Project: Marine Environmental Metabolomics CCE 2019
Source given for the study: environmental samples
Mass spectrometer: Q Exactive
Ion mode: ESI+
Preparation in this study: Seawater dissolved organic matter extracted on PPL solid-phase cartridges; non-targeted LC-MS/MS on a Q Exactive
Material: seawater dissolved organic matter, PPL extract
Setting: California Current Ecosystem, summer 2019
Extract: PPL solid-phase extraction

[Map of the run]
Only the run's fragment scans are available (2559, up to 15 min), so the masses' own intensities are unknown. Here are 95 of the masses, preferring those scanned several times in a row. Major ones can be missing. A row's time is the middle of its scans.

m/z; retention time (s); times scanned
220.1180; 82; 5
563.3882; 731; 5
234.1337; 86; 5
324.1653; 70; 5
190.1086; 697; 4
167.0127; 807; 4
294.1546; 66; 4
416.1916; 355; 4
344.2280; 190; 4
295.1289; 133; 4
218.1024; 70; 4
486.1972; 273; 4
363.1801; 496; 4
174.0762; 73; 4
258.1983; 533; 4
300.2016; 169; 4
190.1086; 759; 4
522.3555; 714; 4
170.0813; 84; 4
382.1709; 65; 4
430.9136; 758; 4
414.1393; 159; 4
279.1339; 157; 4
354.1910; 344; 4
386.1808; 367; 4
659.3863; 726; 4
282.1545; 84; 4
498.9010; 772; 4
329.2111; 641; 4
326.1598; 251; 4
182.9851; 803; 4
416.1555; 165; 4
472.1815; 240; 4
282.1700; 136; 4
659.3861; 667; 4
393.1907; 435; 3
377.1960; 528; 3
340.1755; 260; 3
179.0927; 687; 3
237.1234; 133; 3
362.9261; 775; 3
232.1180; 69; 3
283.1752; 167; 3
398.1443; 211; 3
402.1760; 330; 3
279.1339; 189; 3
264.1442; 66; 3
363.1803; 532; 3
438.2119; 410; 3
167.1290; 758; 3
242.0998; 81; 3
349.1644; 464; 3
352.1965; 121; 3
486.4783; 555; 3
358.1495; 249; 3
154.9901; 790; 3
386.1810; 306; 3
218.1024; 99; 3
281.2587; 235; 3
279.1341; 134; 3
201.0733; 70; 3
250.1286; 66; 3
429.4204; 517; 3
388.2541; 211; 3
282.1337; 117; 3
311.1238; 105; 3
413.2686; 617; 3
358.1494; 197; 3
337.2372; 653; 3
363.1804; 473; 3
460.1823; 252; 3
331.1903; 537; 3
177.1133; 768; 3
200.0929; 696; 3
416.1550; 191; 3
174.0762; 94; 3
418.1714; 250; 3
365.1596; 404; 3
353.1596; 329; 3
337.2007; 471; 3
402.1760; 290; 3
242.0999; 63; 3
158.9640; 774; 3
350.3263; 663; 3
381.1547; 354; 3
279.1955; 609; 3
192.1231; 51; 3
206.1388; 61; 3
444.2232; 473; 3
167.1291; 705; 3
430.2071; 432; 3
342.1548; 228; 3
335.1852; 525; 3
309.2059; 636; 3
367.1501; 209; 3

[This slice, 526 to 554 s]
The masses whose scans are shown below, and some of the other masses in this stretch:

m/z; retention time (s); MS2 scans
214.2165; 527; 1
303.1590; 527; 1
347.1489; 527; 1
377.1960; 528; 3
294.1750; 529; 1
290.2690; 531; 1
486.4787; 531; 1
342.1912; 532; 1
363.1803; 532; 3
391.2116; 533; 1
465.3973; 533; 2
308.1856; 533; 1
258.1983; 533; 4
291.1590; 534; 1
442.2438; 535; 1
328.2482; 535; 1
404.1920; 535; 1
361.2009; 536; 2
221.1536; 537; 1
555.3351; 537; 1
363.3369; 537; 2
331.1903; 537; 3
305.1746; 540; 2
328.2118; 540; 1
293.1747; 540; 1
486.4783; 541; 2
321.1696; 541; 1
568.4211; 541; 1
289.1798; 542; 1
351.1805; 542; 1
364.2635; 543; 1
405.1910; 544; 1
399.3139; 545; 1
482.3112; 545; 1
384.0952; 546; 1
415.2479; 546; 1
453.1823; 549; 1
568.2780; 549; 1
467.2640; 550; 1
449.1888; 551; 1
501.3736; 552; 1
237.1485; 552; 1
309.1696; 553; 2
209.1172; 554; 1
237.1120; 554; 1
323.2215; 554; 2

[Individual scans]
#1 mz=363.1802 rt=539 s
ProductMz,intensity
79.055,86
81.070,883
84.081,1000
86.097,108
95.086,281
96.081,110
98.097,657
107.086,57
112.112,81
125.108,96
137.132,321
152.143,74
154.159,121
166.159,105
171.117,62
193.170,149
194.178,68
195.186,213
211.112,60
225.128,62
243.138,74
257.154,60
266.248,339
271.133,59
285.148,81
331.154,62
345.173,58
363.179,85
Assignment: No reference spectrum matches. No formula scored well. Small ions: 171.117 C13H15+, 154.159 C10H20N+, 137.132 C10H17+, 125.108 C7H13N2+, 112.112 C7H14N+, 107.086 C8H11+, 98.097 C6H12N+, 96.081 C6H10N+, 95.086 C7H11+, 86.097 C5H12N+, 84.081 C5H10N+, 81.070 C6H9+, 79.055 C6H7+. Possible markers: 84.081 (lysine or pipecolate immonium).

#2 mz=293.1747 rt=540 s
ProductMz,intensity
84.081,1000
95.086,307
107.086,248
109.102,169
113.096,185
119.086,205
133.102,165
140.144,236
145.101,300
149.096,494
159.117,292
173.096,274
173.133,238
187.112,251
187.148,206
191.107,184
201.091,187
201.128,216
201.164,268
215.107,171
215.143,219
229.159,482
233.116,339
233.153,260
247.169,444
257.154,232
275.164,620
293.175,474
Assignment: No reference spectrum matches. No formula scored well. Neutral losses: H2O to 275.164, 2 H2O to 257.154, CH2O2 to 247.169, CH2O2 + H2O to 229.159. Small ions: 173.133 C13H17+, 149.096 C10H13O+, 145.101 C11H13+, 140.144 C9H18N+, 133.102 C10H13+, 119.086 C9H11+, 113.096 C7H13O+, 109.102 C8H13+, 107.086 C8H11+, 95.086 C7H11+, 84.081 C5H10N+. Possible markers: 84.081 (lysine or pipecolate immonium).

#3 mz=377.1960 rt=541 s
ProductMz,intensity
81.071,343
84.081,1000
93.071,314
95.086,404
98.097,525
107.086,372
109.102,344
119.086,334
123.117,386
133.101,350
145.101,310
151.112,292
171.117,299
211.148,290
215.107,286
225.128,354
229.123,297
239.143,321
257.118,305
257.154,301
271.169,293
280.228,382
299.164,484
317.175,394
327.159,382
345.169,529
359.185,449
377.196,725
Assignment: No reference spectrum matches. No formula scored well. Neutral losses: C2H4O2 to 317.175. Small ions: 145.101 C11H13+, 133.101 C10H13+, 123.117 C9H15+, 119.086 C9H11+, 109.102 C8H13+, 107.086 C8H11+, 98.097 C6H12N+, 95.086 C7H11+, 93.071 C7H9+, 84.081 C5H10N+, 81.071 C6H9+. Possible markers: 84.081 (lysine or pipecolate immonium).

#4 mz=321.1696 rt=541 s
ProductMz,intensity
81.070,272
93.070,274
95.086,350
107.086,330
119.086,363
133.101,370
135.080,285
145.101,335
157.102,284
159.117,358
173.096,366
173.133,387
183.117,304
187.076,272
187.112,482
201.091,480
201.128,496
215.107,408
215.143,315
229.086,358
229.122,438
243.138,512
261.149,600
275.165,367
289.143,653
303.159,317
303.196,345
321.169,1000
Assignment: Ion C18H25O5+, likely [M+H]+ of C18H24O5; structure open.
Peak formulas, by exact mass: 321.169: C18H25O5+ precursor; 289.143: C17H21O4+ loss of CH4O; 275.165: C17H23O3+ loss of CH2O2; 261.149: C16H21O3+ loss of C2H4O2; 229.122: C15H17O2+ loss of C3H8O3; 215.143: C15H19O+; 215.107: C14H15O2+; 201.128: C14H17O+; 201.091: C13H13O2+; 187.112: C13H15O+; 187.076: C12H11O2+; 183.117: C14H15+; 173.133: C13H17+; 173.096: C12H13O+; 159.117: C12H15+; 157.102: C12H13+; 145.101: C11H13+; 135.080: C9H11O+; 133.101: C10H13+; 119.086: C9H11+; 107.086: C8H11+; 95.086: C7H11+; 93.070: C7H9+; 81.070: C6H9+

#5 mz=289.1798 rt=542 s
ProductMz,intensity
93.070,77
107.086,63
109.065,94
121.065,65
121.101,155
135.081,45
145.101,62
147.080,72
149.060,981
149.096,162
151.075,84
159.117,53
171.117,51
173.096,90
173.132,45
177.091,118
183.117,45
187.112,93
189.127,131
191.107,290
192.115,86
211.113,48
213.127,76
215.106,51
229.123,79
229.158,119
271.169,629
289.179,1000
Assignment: Ion C18H25O3+, likely [M+H]+ of C18H24O3; structure open.
Peak formulas, by exact mass: 289.179: C18H25O3+ precursor; 229.123: C15H17O2+ loss of C3H8O; 215.106: C14H15O2+ loss of C4H10O; 213.127: C15H17O+ loss of C3H8O2; 211.113: C15H15O+; 191.107: C12H15O2+ loss of C6H10O; 189.127: C13H17O+; 187.112: C13H15O+; 183.117: C14H15+; 177.091: C11H13O2+; 173.132: C13H17+; 173.096: C12H13O+; 171.117: C13H15+; 159.117: C12H15+; 151.075: C9H11O2+; 149.096: C10H13O+; 149.060: C9H9O2+; 147.080: C10H11O+; 145.101: C11H13+; 135.081: C9H11O+; 121.101: C9H13+; 121.065: C8H9O+; 109.065: C7H9O+; 107.086: C8H11+; 93.070: C7H9+

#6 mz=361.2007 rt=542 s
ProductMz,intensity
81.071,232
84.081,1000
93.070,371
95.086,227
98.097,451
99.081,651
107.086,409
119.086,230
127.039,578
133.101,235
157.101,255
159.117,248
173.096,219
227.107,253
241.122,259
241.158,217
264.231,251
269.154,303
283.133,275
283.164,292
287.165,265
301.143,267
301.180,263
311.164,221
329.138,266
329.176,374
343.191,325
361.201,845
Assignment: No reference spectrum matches. No formula scored well. Neutral losses: H2O to 343.191, CH4O to 329.176, C2H4O2 to 301.180. Small ions: 173.096 C12H13O+, 157.101 C12H13+, 133.101 C10H13+, 127.039 C6H7O3+, 119.086 C9H11+, 107.086 C8H11+, 99.081 C6H11O+, 98.097 C6H12N+, 95.086 C7H11+, 93.070 C7H9+, 84.081 C5H10N+, 81.071 C6H9+. Possible markers: 84.081 (lysine or pipecolate immonium).

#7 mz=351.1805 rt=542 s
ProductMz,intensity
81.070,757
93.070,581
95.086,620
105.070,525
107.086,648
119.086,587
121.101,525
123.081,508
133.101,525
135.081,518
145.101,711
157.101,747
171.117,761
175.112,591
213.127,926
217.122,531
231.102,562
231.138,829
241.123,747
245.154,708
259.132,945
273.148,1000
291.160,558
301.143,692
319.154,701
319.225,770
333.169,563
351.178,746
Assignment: Ion C19H27O6+, likely [M+H]+ of C19H26O6; structure open.
Peak formulas, by exact mass: 351.178: C19H27O6+ precursor; 301.143: C18H21O4+; 291.160: C17H23O4+ loss of C2H4O2; 245.154: C16H21O2+; 241.123: C16H17O2+; 231.102: C14H15O3+; 213.127: C15H17O+; 175.112: C12H15O+; 171.117: C13H15+; 157.101: C12H13+; 145.101: C11H13+; 135.081: C9H11O+; 133.101: C10H13+; 123.081: C8H11O+; 121.101: C9H13+; 119.086: C9H11+; 107.086: C8H11+; 105.070: C8H9+; 95.086: C7H11+; 93.070: C7H9+; 81.070: C6H9+

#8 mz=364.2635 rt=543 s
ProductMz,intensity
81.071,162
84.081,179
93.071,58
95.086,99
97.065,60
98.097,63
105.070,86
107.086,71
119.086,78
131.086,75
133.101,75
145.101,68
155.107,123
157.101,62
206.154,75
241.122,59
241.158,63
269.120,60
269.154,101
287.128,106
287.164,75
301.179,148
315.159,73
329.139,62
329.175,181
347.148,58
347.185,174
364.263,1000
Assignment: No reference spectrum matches. No formula scored well. Small ions: 155.107 C9H15O2+, 133.101 C10H13+, 131.086 C10H11+, 119.086 C9H11+, 107.086 C8H11+, 105.070 C8H9+, 98.097 C6H12N+, 97.065 C6H9O+, 95.086 C7H11+, 93.071 C7H9+, 84.081 C5H10N+, 81.071 C6H9+. Possible markers: 84.081 (lysine or pipecolate immonium).

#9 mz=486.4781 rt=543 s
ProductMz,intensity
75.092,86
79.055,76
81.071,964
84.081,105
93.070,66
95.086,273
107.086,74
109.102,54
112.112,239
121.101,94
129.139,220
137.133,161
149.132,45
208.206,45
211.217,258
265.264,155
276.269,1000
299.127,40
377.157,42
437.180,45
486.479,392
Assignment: Ion C32H60N3+, likely [M+H]+ of C32H59N3; structure open.
Peak formulas, by exact mass: 486.479: C32H60N3+ precursor; 276.269: C19H34N+; 265.264: C17H33N2+; 211.217: C13H27N2+; 208.206: C14H26N+; 149.132: C11H17+; 137.133: C10H17+; 129.139: C7H17N2+; 121.101: C9H13+; 112.112: C7H14N+; 109.102: C8H13+; 107.086: C8H11+; 95.086: C7H11+; 93.070: C7H9+; 84.081: C5H10N+; 81.071: C6H9+; 79.055: C6H7+; 75.092: C3H11N2+
Possible structures for C32H59N3 [M+H]+ (probability): CC(C)=CCCC(C)=CCCC(C)=CCNCCCCNCCCNCC=C(C)CCC=C(C)C (in silico) (0.07); CC(C)=CCCC(C)=CCCC(C)=CCNCCCCN(CC=C(C)CCC=C(C)C)CCCN (in silico) (0.03); not listed (0.90)

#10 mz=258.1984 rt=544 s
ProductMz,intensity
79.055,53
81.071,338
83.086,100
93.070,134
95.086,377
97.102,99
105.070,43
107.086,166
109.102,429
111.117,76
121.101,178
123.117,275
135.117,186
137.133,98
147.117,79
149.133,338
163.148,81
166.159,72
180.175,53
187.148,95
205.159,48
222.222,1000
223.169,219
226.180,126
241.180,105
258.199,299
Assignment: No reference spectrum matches. No formula scored well. Neutral losses: HCl to 222.222. Small ions: 166.159 C11H20N+, 163.148 C12H19+, 149.133 C11H17+, 147.117 C11H15+, 137.133 C10H17+, 135.117 C10H15+, 123.117 C9H15+, 121.101 C9H13+, 111.117 C8H15+, 109.102 C8H13+, 107.086 C8H11+, 97.102 C7H13+, 95.086 C7H11+, 93.070 C7H9+, 83.086 C6H11+, 81.071 C6H9+, 79.055 C6H7+.

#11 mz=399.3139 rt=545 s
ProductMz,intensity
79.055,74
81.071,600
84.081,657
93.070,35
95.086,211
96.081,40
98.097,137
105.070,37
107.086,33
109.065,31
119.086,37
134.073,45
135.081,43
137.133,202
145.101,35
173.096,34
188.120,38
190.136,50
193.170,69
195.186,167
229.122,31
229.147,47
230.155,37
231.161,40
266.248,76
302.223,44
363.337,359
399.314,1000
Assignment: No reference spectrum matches. No formula scored well. Small ions: 137.133 C10H17+, 135.081 C9H11O+, 119.086 C9H11+, 105.070 C8H9+, 98.097 C6H12N+, 96.081 C6H10N+, 95.086 C7H11+, 93.070 C7H9+, 84.081 C5H10N+, 81.071 C6H9+, 79.055 C6H7+. Possible markers: 84.081 (lysine or pipecolate immonium).

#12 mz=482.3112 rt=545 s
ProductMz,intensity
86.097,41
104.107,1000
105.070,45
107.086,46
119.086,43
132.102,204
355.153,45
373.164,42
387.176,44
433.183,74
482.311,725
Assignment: Tentative composition C26H44NO7+.
Peak formulas, by exact mass: 482.311: C26H44NO7+ precursor; 132.102: C6H14NO2+; 119.086: C9H11+; 107.086: C8H11+; 105.070: C8H9+; 104.107: C5H14NO+; 86.097: C5H12N+

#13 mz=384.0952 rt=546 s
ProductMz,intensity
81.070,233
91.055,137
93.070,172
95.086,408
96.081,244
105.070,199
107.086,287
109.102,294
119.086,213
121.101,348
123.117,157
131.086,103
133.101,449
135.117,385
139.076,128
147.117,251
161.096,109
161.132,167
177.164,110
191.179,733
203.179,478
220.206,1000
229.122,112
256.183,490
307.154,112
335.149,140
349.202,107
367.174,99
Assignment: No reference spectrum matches. No formula scored well. Small ions: 161.096 C11H13O+, 147.117 C11H15+, 135.117 C10H15+, 133.101 C10H13+, 131.086 C10H11+, 123.117 C9H15+, 121.101 C9H13+, 119.086 C9H11+, 109.102 C8H13+, 107.086 C8H11+, 105.070 C8H9+, 96.081 C6H10N+, 95.086 C7H11+, 93.070 C7H9+, 91.055 C7H7+, 81.070 C6H9+.

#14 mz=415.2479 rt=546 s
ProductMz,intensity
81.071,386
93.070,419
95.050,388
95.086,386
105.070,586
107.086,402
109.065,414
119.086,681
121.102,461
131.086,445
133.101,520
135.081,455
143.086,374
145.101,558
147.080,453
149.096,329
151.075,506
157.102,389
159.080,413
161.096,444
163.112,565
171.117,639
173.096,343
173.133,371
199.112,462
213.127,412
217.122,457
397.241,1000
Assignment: The ion is C25H35O5+.
Peak formulas, by exact mass: 217.122: C14H17O2+; 213.127: C15H17O+; 199.112: C14H15O+; 173.133: C13H17+; 173.096: C12H13O+; 171.117: C13H15+; 163.112: C11H15O+; 161.096: C11H13O+; 159.080: C11H11O+; 157.102: C12H13+; 151.075: C9H11O2+; 149.096: C10H13O+; 147.080: C10H11O+; 145.101: C11H13+; 143.086: C11H11+; 135.081: C9H11O+; 133.101: C10H13+; 131.086: C10H11+; 121.102: C9H13+; 119.086: C9H11+; 109.065: C7H9O+; 107.086: C8H11+; 105.070: C8H9+; 95.086: C7H11+; 95.050: C6H7O+; 93.070: C7H9+; 81.071: C6H9+

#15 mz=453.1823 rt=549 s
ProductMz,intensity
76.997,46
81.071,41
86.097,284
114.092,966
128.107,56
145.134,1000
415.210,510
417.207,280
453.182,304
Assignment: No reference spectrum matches. No formula scored well. Neutral losses: HCl to 417.207. Small ions: 145.134 C7H17N2O+, 128.107 C7H14NO+, 114.092 C6H12NO+, 86.097 C5H12N+. Possible markers: 86.097 (leucine or isoleucine immonium).

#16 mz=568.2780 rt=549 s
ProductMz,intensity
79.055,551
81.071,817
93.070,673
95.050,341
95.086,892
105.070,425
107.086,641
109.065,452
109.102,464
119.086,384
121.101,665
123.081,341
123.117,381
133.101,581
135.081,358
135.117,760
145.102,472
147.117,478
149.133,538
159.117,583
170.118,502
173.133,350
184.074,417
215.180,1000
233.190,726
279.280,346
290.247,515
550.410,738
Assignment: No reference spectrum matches. No formula scored well. Small ions: 173.133 C13H17+, 149.133 C11H17+, 147.117 C11H15+, 145.102 C11H13+, 135.117 C10H15+, 135.081 C9H11O+, 133.101 C10H13+, 123.117 C9H15+, 123.081 C8H11O+, 121.101 C9H13+, 119.086 C9H11+, 109.102 C8H13+, 109.065 C7H9O+, 107.086 C8H11+, 105.070 C8H9+, 95.086 C7H11+, 95.050 C6H7O+, 93.070 C7H9+, 81.071 C6H9+, 79.055 C6H7+.

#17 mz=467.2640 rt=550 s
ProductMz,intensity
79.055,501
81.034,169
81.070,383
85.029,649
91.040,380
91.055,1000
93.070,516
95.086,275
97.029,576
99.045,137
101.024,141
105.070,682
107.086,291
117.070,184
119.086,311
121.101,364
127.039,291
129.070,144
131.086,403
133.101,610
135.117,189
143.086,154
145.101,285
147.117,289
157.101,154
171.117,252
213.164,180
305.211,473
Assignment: Likely the lipid MGMG 16:4 (C25H40O9, [M+H-H2O]+).
Peak formulas, by exact mass: 213.164: C16H21+; 171.117: C13H15+; 157.101: C12H13+; 147.117: C11H15+; 145.101: C11H13+; 143.086: C11H11+; 135.117: C10H15+; 133.101: C10H13+; 131.086: C10H11+; 129.070: C10H9+; 127.039: C6H7O3+; 121.101: C9H13+; 119.086: C9H11+; 117.070: C9H9+; 107.086: C8H11+; 105.070: C8H9+; 101.024: C4H5O3+; 99.045: C5H7O2+; 97.029: C5H5O2+; 95.086: C7H11+; 93.070: C7H9+; 91.055: C7H7+; 91.040: C3H7O3+; 85.029: C4H5O2+; 81.070: C6H9+; 81.034: C5H5O+; 79.055: C6H7+

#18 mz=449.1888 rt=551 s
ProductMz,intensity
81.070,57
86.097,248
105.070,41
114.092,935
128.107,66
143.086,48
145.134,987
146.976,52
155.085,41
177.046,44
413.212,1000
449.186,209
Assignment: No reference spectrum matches. No formula scored well. Small ions: 145.134 C7H17N2O+, 128.107 C7H14NO+, 114.092 C6H12NO+, 86.097 C5H12N+, 81.070 C6H9+. Possible markers: 86.097 (leucine or isoleucine immonium).

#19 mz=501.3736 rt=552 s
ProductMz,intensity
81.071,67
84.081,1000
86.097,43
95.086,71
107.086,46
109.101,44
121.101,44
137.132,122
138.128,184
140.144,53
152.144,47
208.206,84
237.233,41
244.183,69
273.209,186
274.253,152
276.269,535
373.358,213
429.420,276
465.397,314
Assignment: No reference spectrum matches. No formula scored well. Small ions: 140.144 C9H18N+, 138.128 C9H16N+, 137.132 C10H17+, 95.086 C7H11+, 84.081 C5H10N+, 81.071 C6H9+. Possible markers: 84.081 (lysine or pipecolate immonium).

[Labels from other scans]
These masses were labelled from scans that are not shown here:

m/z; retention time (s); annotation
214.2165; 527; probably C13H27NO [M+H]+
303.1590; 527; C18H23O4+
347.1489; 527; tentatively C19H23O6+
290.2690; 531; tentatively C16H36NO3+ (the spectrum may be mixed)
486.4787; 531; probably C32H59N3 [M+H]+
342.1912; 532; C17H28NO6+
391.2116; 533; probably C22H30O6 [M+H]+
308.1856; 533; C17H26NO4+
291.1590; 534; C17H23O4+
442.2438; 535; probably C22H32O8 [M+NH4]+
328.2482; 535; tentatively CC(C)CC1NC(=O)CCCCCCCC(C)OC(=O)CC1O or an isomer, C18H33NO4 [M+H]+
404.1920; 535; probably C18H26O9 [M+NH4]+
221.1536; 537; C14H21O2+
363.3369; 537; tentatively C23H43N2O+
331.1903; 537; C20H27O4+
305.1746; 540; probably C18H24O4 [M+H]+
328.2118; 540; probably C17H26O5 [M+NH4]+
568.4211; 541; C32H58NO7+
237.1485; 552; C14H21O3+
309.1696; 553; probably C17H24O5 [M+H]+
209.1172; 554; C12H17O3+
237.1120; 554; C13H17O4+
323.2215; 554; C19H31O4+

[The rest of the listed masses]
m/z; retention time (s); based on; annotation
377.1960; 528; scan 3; unlabelled
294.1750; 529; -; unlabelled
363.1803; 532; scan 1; unlabelled
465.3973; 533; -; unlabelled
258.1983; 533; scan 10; unlabelled
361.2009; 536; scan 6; unlabelled
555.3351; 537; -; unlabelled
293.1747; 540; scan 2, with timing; probably [M+H-H2O]+ of the molecule that gives 328.2118 (C17H26O5)
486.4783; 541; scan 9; probably C32H59N3 [M+H]+
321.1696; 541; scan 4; probably C18H24O5 [M+H]+
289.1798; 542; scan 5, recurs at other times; probably C18H24O3 [M+H]+ (perhaps background, or a peak's tail)
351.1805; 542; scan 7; probably C19H26O6 [M+H]+
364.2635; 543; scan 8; unlabelled
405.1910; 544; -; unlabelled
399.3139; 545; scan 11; unlabelled
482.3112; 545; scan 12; tentatively C26H44NO7+
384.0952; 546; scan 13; unlabelled
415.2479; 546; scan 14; C25H35O5+
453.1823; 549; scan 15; unlabelled
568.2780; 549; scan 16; unlabelled
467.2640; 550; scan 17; likely MGMG 16:4, C25H40O9 [M+H-H2O]+
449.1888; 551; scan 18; unlabelled
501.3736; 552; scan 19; unlabelled

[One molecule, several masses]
- At 540 s, 2 masses probably come from one molecule, C17H26O5: 328.2118 [M+NH4]+ and 293.1747 [M+H-H2O]+.